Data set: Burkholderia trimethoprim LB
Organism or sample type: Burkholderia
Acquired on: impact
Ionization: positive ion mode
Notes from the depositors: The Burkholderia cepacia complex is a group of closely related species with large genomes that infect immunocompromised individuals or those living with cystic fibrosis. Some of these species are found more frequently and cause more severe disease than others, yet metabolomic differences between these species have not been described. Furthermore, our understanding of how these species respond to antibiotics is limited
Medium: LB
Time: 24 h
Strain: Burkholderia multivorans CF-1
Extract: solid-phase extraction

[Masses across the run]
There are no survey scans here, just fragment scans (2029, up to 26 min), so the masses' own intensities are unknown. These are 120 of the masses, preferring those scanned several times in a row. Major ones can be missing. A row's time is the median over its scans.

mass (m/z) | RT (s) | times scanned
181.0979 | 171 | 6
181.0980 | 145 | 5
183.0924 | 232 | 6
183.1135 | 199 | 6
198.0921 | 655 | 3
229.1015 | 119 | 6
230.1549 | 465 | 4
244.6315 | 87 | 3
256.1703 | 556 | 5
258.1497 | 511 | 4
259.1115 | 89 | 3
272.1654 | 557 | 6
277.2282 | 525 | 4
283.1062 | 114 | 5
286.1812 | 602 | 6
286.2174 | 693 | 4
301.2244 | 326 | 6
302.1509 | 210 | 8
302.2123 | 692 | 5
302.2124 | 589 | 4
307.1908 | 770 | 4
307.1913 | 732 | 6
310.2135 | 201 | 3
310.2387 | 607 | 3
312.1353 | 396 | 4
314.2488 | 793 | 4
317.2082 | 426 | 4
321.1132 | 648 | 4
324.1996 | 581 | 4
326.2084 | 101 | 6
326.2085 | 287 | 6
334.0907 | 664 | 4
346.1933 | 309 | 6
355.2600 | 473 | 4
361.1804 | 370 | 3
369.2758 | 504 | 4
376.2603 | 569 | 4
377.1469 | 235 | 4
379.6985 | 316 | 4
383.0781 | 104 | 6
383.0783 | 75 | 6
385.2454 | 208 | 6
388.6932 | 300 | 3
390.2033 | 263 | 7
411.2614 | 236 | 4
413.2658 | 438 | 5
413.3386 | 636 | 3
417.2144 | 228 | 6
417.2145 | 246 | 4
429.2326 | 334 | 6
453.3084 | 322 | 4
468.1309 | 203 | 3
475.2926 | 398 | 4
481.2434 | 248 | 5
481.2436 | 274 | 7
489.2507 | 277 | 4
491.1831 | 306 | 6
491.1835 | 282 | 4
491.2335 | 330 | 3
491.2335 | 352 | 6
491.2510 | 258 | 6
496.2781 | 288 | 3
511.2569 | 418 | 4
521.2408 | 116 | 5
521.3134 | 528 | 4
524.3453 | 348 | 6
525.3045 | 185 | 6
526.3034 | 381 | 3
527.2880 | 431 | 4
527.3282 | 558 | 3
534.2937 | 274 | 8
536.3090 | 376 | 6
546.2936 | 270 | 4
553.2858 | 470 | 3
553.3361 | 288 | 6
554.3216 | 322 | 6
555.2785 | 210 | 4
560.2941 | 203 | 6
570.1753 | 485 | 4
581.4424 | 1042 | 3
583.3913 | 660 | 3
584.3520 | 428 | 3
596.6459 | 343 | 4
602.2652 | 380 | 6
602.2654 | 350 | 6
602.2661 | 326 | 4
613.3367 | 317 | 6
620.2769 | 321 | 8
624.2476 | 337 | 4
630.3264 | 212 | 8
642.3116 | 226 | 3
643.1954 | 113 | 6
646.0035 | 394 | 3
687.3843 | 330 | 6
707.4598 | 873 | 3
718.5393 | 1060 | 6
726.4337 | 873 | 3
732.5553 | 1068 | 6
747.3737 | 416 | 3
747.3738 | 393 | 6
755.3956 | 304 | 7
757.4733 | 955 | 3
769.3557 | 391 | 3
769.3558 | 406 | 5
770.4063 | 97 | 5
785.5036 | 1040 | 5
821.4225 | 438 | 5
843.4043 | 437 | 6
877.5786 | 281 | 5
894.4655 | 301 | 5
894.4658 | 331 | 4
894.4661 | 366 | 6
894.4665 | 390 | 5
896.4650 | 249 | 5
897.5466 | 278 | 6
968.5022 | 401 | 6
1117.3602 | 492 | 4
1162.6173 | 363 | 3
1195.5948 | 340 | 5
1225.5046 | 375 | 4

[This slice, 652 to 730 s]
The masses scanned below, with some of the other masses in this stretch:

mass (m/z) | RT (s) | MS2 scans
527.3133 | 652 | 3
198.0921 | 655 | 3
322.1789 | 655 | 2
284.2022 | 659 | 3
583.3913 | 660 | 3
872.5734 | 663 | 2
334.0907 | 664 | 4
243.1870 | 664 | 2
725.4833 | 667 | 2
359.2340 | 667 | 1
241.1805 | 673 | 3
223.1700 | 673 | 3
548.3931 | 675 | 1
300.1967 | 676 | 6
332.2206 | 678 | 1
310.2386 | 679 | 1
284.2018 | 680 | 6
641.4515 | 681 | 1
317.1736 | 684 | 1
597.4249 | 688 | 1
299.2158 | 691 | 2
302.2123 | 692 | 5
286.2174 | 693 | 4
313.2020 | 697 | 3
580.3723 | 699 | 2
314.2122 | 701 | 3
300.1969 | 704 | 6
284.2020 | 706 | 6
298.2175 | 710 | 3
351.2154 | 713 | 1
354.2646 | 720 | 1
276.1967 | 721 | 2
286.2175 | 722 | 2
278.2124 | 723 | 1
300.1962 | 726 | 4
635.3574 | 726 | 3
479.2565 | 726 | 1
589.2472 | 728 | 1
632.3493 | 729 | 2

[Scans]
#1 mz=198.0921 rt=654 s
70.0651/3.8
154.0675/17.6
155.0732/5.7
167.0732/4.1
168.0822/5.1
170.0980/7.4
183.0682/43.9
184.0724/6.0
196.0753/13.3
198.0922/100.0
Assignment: Ion C13H12NO+, likely [M+H]+ of C13H11NO; structure open.

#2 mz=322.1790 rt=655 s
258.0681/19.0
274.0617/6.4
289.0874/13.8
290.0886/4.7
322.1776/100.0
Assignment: Ion formula C19H25NNaO2+; adduct and structure open. Another ion of the same compound would help confirm this.

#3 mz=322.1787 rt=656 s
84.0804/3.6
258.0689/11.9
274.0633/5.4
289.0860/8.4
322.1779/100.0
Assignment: Ion formula C19H25NNaO2+; adduct and structure open. Another ion of the same compound would help confirm this.

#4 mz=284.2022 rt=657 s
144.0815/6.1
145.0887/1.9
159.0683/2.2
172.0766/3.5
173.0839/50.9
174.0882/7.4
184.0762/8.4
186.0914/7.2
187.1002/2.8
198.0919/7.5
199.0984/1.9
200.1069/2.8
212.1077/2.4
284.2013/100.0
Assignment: [M+H]+ of C19H25NO; best candidate, uncertain: 3-methyl-2-[(E)-non-2-enyl]-1H-quinolin-4-one, CCCCCCC=CCc1[nH]c2ccccc2c(=O)c1C. Confidence 0.62. Likely class: Quinolines and derivatives.
Peak assignments: 144.0815 = C10H10N+; 172.0766 = C11H10NO+; 173.0839 = C11H11NO+•; 184.0762 = C12H10NO+; 186.0914 = C12H12NO+; 198.0919 = C13H12NO+; 200.1069 = C13H14NO+; 212.1077 = C14H14NO+; 284.2013 = C19H26NO+ precursor
Ranked candidates for C19H25NO [M+H]+: 3-methyl-2-[(E)-non-2-enyl]-1H-quinolin-4-one, CCCCCCC=CCc1[nH]c2ccccc2c(=O)c1C (0.62); 2-methyl-3-[(Z)-non-2-enyl]-1H-quinolin-4-one, CCCCCCC=CCc1c(C)[nH]c2ccccc2c1=O (0.06); other (0.32)

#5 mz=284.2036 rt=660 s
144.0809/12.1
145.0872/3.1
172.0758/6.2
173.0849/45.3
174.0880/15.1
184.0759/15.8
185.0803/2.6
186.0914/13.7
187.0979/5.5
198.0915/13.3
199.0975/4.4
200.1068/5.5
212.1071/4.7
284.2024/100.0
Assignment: No confident match or formula.

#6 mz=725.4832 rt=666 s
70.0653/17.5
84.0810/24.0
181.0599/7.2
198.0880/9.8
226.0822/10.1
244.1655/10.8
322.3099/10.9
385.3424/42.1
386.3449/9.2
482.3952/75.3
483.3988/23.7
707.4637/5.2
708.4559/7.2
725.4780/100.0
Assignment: Small ions: 84.0810 C5H10N+, 70.0653 C4H8N+. Commonly read as 84.0810 (lysine or pipecolate immonium), 70.0653 (proline immonium), though other structures fit.

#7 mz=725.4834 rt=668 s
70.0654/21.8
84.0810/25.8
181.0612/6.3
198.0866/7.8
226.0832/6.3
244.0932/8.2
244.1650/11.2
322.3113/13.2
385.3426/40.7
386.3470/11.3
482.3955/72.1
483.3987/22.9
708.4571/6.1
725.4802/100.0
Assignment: Best ion formula, uncertain: C36H65N6O9+. Confidence 0.77.
Peak assignments: 70.0654 = C4H8N+; 84.0810 = C5H10N+; 181.0612 = C8H9N2O3+; 198.0866 = C6H10N6O2+•; 226.0832 = C9H12N3O4+; 244.0932 = C9H14N3O5+; 322.3113 = C21H40NO+; 385.3426 = C22H45N2O3+; 482.3955 = C27H52N3O4+; 708.4571 = C36H62N5O9+; 725.4802 = C36H65N6O9+ precursor

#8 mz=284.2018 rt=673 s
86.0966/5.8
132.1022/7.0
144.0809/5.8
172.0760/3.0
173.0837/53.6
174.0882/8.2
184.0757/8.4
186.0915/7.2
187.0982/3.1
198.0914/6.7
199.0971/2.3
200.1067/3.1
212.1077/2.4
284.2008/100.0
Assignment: [M+H]+ of C19H25NO; best candidate, uncertain: 3-methyl-2-[(E)-non-2-enyl]-1H-quinolin-4-one, CCCCCCC=CCc1[nH]c2ccccc2c(=O)c1C. Confidence 0.62. Likely class: Quinolines and derivatives.
Peak assignments: 86.0966 = C5H12N+; 144.0809 = C10H10N+; 172.0760 = C11H10NO+; 173.0837 = C11H11NO+•; 184.0757 = C12H10NO+; 186.0915 = C12H12NO+; 198.0914 = C13H12NO+; 200.1067 = C13H14NO+; 212.1077 = C14H14NO+; 284.2008 = C19H26NO+ precursor
Ranked candidates for C19H25NO [M+H]+: 3-methyl-2-[(E)-non-2-enyl]-1H-quinolin-4-one, CCCCCCC=CCc1[nH]c2ccccc2c(=O)c1C (0.62); 2-methyl-3-[(Z)-non-2-enyl]-1H-quinolin-4-one, CCCCCCC=CCc1c(C)[nH]c2ccccc2c1=O (0.06); other (0.32)

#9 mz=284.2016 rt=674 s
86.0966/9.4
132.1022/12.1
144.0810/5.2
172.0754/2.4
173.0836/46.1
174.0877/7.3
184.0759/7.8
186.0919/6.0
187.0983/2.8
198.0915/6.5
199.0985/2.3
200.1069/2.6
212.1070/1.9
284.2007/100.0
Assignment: [M+H]+ of C19H25NO; best candidate, uncertain: 3-methyl-2-[(E)-non-2-enyl]-1H-quinolin-4-one, CCCCCCC=CCc1[nH]c2ccccc2c(=O)c1C. Confidence 0.61.
Peak assignments: 86.0966 = C5H12N+; 144.0810 = C10H10N+; 172.0754 = C11H10NO+; 173.0836 = C11H11NO+•; 184.0759 = C12H10NO+; 186.0919 = C12H12NO+; 198.0915 = C13H12NO+; 200.1069 = C13H14NO+; 212.1070 = C14H14NO+; 284.2007 = C19H26NO+ precursor
Ranked candidates for C19H25NO [M+H]+: 3-methyl-2-[(E)-non-2-enyl]-1H-quinolin-4-one, CCCCCCC=CCc1[nH]c2ccccc2c(=O)c1C (0.61); 2-methyl-3-[(Z)-non-2-enyl]-1H-quinolin-4-one, CCCCCCC=CCc1c(C)[nH]c2ccccc2c1=O (0.06); other (0.33)

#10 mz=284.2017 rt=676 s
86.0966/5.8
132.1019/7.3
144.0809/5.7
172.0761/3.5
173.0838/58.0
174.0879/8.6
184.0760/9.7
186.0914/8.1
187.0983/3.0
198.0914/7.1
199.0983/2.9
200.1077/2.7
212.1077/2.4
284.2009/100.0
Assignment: [M+H]+ of C19H25NO; best candidate, uncertain: 3-methyl-2-[(E)-non-2-enyl]-1H-quinolin-4-one, CCCCCCC=CCc1[nH]c2ccccc2c(=O)c1C. Confidence 0.62. Likely class: Quinolines and derivatives.
Peak assignments: 86.0966 = C5H12N+; 144.0809 = C10H10N+; 172.0761 = C11H10NO+; 173.0838 = C11H11NO+•; 184.0760 = C12H10NO+; 186.0914 = C12H12NO+; 198.0914 = C13H12NO+; 200.1077 = C13H14NO+; 212.1077 = C14H14NO+; 284.2009 = C19H26NO+ precursor
Ranked candidates for C19H25NO [M+H]+: 3-methyl-2-[(E)-non-2-enyl]-1H-quinolin-4-one, CCCCCCC=CCc1[nH]c2ccccc2c(=O)c1C (0.62); 2-methyl-3-[(Z)-non-2-enyl]-1H-quinolin-4-one, CCCCCCC=CCc1c(C)[nH]c2ccccc2c1=O (0.06); other (0.32)

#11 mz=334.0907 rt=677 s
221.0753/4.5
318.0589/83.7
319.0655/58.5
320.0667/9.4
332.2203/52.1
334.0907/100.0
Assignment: Ion C20H16NO2S+, likely [M+H]+ of C20H15NO2S; structure open.

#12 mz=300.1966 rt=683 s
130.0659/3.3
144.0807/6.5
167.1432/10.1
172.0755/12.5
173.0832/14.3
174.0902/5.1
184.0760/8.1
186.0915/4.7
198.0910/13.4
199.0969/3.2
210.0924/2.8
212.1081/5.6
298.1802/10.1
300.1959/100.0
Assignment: Small ions: 167.1432 C11H19O+, 144.0807 C10H10N+, 130.0659 C9H8N+. Commonly read as 130.0659 (indole methylene), though other structures fit.

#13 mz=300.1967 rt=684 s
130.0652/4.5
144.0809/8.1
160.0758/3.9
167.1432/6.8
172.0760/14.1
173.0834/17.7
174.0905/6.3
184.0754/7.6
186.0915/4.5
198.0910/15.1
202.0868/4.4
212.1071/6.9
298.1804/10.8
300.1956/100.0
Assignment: Small ions: 167.1432 C11H19O+, 144.0809 C10H10N+, 130.0652 C9H8N+. Commonly read as 130.0652 (indole methylene), though other structures fit.

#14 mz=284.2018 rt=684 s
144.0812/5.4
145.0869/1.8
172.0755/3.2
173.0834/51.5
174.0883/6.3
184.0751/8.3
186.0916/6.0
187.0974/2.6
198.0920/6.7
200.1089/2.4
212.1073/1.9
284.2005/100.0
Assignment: [M+H]+ of C19H25NO; best candidate, uncertain: 3-methyl-2-[(E)-non-2-enyl]-1H-quinolin-4-one, CCCCCCC=CCc1[nH]c2ccccc2c(=O)c1C. Confidence 0.62. Likely class: Quinolines and derivatives.
Peak assignments: 144.0812 = C10H10N+; 172.0755 = C11H10NO+; 173.0834 = C11H11NO+•; 184.0751 = C12H10NO+; 186.0916 = C12H12NO+; 198.0920 = C13H12NO+; 284.2005 = C19H26NO+ precursor
Ranked candidates for C19H25NO [M+H]+: 3-methyl-2-[(E)-non-2-enyl]-1H-quinolin-4-one, CCCCCCC=CCc1[nH]c2ccccc2c(=O)c1C (0.62); 2-methyl-3-[(Z)-non-2-enyl]-1H-quinolin-4-one, CCCCCCC=CCc1c(C)[nH]c2ccccc2c1=O (0.06); other (0.32)

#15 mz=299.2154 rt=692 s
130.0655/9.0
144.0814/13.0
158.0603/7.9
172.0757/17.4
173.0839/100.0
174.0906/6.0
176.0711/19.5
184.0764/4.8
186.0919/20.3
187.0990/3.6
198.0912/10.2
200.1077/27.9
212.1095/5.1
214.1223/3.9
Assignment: No annotation.

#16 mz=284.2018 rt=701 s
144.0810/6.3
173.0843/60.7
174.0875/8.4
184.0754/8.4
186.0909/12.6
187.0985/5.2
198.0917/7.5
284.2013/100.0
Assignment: [M+H]+ of C19H25NO; best candidate, uncertain: 3-methyl-2-[(E)-non-2-enyl]-1H-quinolin-4-one, CCCCCCC=CCc1[nH]c2ccccc2c(=O)c1C. Confidence 0.61. Likely class: Quinolines and derivatives.
Peak assignments: 144.0810 = C10H10N+; 173.0843 = C11H11NO+•; 184.0754 = C12H10NO+; 186.0909 = C12H12NO+; 198.0917 = C13H12NO+; 284.2013 = C19H26NO+ precursor
Ranked candidates for C19H25NO [M+H]+: 3-methyl-2-[(E)-non-2-enyl]-1H-quinolin-4-one, CCCCCCC=CCc1[nH]c2ccccc2c(=O)c1C (0.61); 2-methyl-3-[(Z)-non-2-enyl]-1H-quinolin-4-one, CCCCCCC=CCc1c(C)[nH]c2ccccc2c1=O (0.06); other (0.33)

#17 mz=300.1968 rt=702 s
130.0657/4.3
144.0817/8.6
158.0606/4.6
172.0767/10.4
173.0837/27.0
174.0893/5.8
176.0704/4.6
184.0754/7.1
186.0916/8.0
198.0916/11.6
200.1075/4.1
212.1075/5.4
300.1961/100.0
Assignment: [M+H]+ of C19H25NO2; best candidate, uncertain: 1-hydroxy-3-methyl-2-[(E)-non-2-enyl]quinolin-4-one, CCCCCCC=CCc1c(C)c(=O)c2ccccc2n1O. Confidence 0.55. Likely class: Quinolines and derivatives.
Peak assignments: 130.0657 = C9H8N+; 144.0817 = C10H10N+; 158.0606 = C10H8NO+; 172.0767 = C11H10NO+; 173.0837 = C11H11NO+•; 176.0704 = C10H10NO2+; 184.0754 = C12H10NO+; 186.0916 = C12H12NO+; 198.0916 = C13H12NO+; 200.1075 = C13H14NO+; 212.1075 = C14H14NO+; 300.1961 = C19H26NO2+ precursor
Ranked candidates for C19H25NO2 [M+H]+: 1-hydroxy-3-methyl-2-[(E)-non-2-enyl]quinolin-4-one, CCCCCCC=CCc1c(C)c(=O)c2ccccc2n1O (0.55); other (0.45)

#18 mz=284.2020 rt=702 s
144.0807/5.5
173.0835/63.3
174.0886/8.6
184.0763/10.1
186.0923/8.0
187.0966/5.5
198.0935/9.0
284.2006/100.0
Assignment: [M+H]+ of C19H25NO; best candidate, uncertain: 3-methyl-2-[(E)-non-2-enyl]-1H-quinolin-4-one, CCCCCCC=CCc1[nH]c2ccccc2c(=O)c1C. Confidence 0.62. Likely class: Quinolines and derivatives.
Peak assignments: 144.0807 = C10H10N+; 173.0835 = C11H11NO+•; 184.0763 = C12H10NO+; 186.0923 = C12H12NO+; 284.2006 = C19H26NO+ precursor
Ranked candidates for C19H25NO [M+H]+: 3-methyl-2-[(E)-non-2-enyl]-1H-quinolin-4-one, CCCCCCC=CCc1[nH]c2ccccc2c(=O)c1C (0.62); 2-methyl-3-[(Z)-non-2-enyl]-1H-quinolin-4-one, CCCCCCC=CCc1c(C)[nH]c2ccccc2c1=O (0.06); other (0.32)

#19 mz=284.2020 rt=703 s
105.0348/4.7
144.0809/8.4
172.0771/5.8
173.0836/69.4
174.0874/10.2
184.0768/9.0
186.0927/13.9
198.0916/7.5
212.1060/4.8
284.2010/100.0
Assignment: [M+H]+ of C19H25NO; best candidate, uncertain: 3-methyl-2-[(E)-non-2-enyl]-1H-quinolin-4-one, CCCCCCC=CCc1[nH]c2ccccc2c(=O)c1C. Confidence 0.61. Likely class: Quinolines and derivatives.
Peak assignments: 144.0809 = C10H10N+; 172.0771 = C11H10NO+; 173.0836 = C11H11NO+•; 184.0768 = C12H10NO+; 186.0927 = C12H12NO+; 198.0916 = C13H12NO+; 284.2010 = C19H26NO+ precursor
Ranked candidates for C19H25NO [M+H]+: 3-methyl-2-[(E)-non-2-enyl]-1H-quinolin-4-one, CCCCCCC=CCc1[nH]c2ccccc2c(=O)c1C (0.61); 2-methyl-3-[(Z)-non-2-enyl]-1H-quinolin-4-one, CCCCCCC=CCc1c(C)[nH]c2ccccc2c1=O (0.06); other (0.33)

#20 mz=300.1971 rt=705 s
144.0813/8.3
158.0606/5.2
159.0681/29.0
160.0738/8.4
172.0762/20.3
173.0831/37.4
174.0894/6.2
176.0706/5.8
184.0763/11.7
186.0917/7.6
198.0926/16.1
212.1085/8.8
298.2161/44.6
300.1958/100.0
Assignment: Ion C19H26NO2+, likely [M+H]+ of C19H25NO2; structure open. Confidence 0.99.
Peak assignments: 144.0813 = C10H10N+; 158.0606 = C10H8NO+; 159.0681 = C10H9NO+•; 172.0762 = C11H10NO+; 173.0831 = C11H11NO+•; 176.0706 = C10H10NO2+; 184.0763 = C12H10NO+; 186.0917 = C12H12NO+; 198.0926 = C13H12NO+; 300.1958 = C19H26NO2+ precursor
Ranked candidates for C19H25NO2 [M+H]+: 1-hydroxy-3-methyl-2-[(E)-non-2-enyl]quinolin-4-one, CCCCCCC=CCc1c(C)c(=O)c2ccccc2n1O (0.40); other (0.60)

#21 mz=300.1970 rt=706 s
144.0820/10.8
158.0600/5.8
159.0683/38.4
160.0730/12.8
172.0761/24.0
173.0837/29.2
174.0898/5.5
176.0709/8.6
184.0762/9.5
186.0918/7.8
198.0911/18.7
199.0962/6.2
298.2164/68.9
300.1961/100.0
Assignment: Ion C19H26NO2+, likely [M+H]+ of C19H25NO2; structure open. Confidence 0.98. Likely class: Quinolines and derivatives.
Peak assignments: 144.0820 = C10H10N+; 158.0600 = C10H8NO+; 159.0683 = C10H9NO+•; 172.0761 = C11H10NO+; 173.0837 = C11H11NO+•; 176.0709 = C10H10NO2+; 184.0762 = C12H10NO+; 186.0918 = C12H12NO+; 198.0911 = C13H12NO+; 300.1961 = C19H26NO2+ precursor
Ranked candidates for C19H25NO2 [M+H]+: 1-hydroxy-3-methyl-2-[(E)-non-2-enyl]quinolin-4-one, CCCCCCC=CCc1c(C)c(=O)c2ccccc2n1O (0.40); other (0.60)

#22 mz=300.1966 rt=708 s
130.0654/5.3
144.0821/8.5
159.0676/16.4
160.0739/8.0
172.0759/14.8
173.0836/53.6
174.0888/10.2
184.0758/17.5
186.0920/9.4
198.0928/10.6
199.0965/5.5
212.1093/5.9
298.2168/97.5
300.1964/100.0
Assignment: Ion C19H26NO2+, likely [M+H]+ of C19H25NO2; structure open.

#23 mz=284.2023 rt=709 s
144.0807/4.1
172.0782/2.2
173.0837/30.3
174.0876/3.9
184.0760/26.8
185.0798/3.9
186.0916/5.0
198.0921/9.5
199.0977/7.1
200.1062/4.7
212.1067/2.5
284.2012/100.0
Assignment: Tentative formulas, best first: C19H26NO+ 0.82. Top candidate: [M+H]+ of C19H25NO. Assuming C19H26NO+: assigned ions: 212.1067 C14H14NO+, 198.0921 C13H12NO+, 186.0916 C12H12NO+, 184.0760 C12H10NO+, 144.0807 C10H10N+.

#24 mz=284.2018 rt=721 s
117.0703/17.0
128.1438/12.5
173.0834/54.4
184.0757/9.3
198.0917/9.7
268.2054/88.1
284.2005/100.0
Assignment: Ion C19H26NO+, likely [M+H]+ of C19H25NO; structure open. Confidence 0.85.
Peak assignments: 117.0703 = C9H9+; 128.1438 = C8H18N+; 173.0834 = C11H11NO+•; 184.0757 = C12H10NO+; 198.0917 = C13H12NO+; 284.2005 = C19H26NO+ precursor
Ranked candidates for C19H25NO [M+H]+: 3-methyl-2-[(E)-non-2-enyl]-1H-quinolin-4-one, CCCCCCC=CCc1[nH]c2ccccc2c(=O)c1C (0.39); 2-methyl-3-[(Z)-non-2-enyl]-1H-quinolin-4-one, CCCCCCC=CCc1c(C)[nH]c2ccccc2c1=O (0.07); 1-methyl-2-[(Z)-non-4-enyl]quinolin-4-one, CCCCC=CCCCc1cc(=O)c2ccccc2n1C (0.07); 3-methyl-2-[(E)-7-methyloct-5-enyl]-1H-quinolin-4-one, Cc1c(CCCCC=CC(C)C)[nH]c2ccccc2c1=O (0.07); 3-methyl-2-[(E)-non-1-enyl]-1H-quinolin-4-one, CCCCCCCC=Cc1[nH]c2ccccc2c(=O)c1C (0.06); other (0.34)

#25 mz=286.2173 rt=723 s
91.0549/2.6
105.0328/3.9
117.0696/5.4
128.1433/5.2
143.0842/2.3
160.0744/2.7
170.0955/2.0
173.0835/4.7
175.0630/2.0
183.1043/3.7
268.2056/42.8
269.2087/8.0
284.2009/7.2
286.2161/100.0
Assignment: Ion C19H28NO+, likely [M+H]+ of C19H27NO; structure open.

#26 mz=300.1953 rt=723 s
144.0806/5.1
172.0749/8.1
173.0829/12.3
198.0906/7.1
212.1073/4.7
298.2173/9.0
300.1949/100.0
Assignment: Best ion formula, uncertain: C17H27NNaO2+. Another ion of the same compound would help confirm this.

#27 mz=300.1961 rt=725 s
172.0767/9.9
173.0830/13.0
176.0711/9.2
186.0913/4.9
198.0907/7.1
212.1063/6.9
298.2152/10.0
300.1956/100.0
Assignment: Ion C19H26NO2+, likely [M+H]+ of C19H25NO2; structure open. This scan alone may not settle the call. Confidence 0.91.
Peak assignments: 172.0767 = C11H10NO+; 173.0830 = C11H11NO+•; 176.0711 = C10H10NO2+; 186.0913 = C12H12NO+; 300.1956 = C19H26NO2+ precursor
Ranked candidates for C19H25NO2 [M+H]+: 1-hydroxy-3-methyl-2-[(E)-non-2-enyl]quinolin-4-one, CCCCCCC=CCc1c(C)c(=O)c2ccccc2n1O (0.43); other (0.57)

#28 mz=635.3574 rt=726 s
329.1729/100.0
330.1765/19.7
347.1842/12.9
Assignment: Best ion formula, uncertain: C36H52NaO8+. Confidence 0.64.
Peak assignments: 329.1729 = C18H26NaO4+; 347.1842 = C18H28NaO5+

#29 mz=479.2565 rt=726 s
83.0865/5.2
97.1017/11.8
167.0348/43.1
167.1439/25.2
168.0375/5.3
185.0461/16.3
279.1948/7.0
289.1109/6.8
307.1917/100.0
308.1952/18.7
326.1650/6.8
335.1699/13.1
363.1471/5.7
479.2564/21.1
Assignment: Small ions: 167.1439 C11H19O+, 97.1017 C7H13+.

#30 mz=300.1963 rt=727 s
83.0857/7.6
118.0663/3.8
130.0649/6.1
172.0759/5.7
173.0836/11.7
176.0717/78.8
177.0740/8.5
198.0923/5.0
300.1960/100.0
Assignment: [M+H]+ of C19H25NO2; best candidate, uncertain: 1-hydroxy-3-methyl-2-[(E)-non-2-enyl]quinolin-4-one, CCCCCCC=CCc1c(C)c(=O)c2ccccc2n1O. Confidence 0.58.
Peak assignments: 83.0857 = C6H11+; 118.0663 = C8H8N+; 130.0649 = C9H8N+; 172.0759 = C11H10NO+; 173.0836 = C11H11NO+•; 176.0717 = C10H10NO2+; 198.0923 = C13H12NO+; 300.1960 = C19H26NO2+ precursor
Ranked candidates for C19H25NO2 [M+H]+: 1-hydroxy-3-methyl-2-[(E)-non-2-enyl]quinolin-4-one, CCCCCCC=CCc1c(C)c(=O)c2ccccc2n1O (0.58); other (0.42)

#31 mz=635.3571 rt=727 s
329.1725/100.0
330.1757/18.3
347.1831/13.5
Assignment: Best ion formula, uncertain: C36H52NaO8+. Confidence 0.64.
Peak assignments: 329.1725 = C18H26NaO4+; 347.1831 = C18H28NaO5+

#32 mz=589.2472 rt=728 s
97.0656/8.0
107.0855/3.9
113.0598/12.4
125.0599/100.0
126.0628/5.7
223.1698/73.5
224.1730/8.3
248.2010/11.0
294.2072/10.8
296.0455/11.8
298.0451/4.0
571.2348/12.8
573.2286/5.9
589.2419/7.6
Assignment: Losses from the precursor: H2O to 571.2348. Small ions: 125.0599 C7H9O2+, 113.0598 C6H9O2+.

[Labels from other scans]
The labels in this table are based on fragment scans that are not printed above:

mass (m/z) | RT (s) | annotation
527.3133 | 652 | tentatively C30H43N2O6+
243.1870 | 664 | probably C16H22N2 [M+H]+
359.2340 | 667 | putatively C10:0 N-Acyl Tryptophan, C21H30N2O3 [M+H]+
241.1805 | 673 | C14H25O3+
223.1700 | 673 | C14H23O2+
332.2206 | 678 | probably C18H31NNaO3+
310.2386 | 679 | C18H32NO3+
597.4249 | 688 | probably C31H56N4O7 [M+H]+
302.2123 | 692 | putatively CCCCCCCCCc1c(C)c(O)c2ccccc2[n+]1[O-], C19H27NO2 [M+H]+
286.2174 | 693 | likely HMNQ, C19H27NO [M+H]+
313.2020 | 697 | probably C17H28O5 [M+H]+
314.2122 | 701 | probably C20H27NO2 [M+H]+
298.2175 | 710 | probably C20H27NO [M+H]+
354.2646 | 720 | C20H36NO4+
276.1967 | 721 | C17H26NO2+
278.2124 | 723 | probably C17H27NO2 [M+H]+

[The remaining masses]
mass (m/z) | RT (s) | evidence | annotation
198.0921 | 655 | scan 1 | probably C13H11NO [M+H]+
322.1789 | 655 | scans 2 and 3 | probably C19H25NNaO2+
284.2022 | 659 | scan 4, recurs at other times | tentatively 3-methyl-2-[(E)-non-2-enyl]-1H-quinolin-4-one, C19H25NO [M+H]+ (perhaps background, or a peak's tail)
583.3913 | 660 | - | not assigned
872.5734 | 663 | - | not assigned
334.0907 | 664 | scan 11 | probably C20H15NO2S [M+H]+
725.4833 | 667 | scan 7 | tentatively C36H65N6O9+
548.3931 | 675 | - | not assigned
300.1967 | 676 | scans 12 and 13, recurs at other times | not assigned (perhaps background, or a peak's tail)
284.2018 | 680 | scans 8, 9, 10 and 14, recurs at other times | tentatively 3-methyl-2-[(E)-non-2-enyl]-1H-quinolin-4-one, C19H25NO [M+H]+ (perhaps background, or a peak's tail)
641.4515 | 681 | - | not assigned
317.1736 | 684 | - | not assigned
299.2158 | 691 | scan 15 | not assigned
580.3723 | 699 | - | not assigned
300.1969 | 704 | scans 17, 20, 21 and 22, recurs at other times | tentatively 1-hydroxy-3-methyl-2-[(E)-non-2-enyl]quinolin-4-one, C19H25NO2 [M+H]+ (perhaps background, or a peak's tail)
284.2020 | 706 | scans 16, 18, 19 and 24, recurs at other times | tentatively 3-methyl-2-[(E)-non-2-enyl]-1H-quinolin-4-one, C19H25NO [M+H]+ (perhaps background, or a peak's tail)
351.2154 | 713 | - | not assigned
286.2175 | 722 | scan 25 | probably C19H27NO [M+H]+
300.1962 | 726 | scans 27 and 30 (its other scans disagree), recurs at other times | tentatively 1-hydroxy-3-methyl-2-[(E)-non-2-enyl]quinolin-4-one, C19H25NO2 [M+H]+ (perhaps background, or a peak's tail)
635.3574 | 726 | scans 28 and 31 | tentatively C36H52NaO8+
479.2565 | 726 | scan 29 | not assigned
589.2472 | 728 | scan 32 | not assigned
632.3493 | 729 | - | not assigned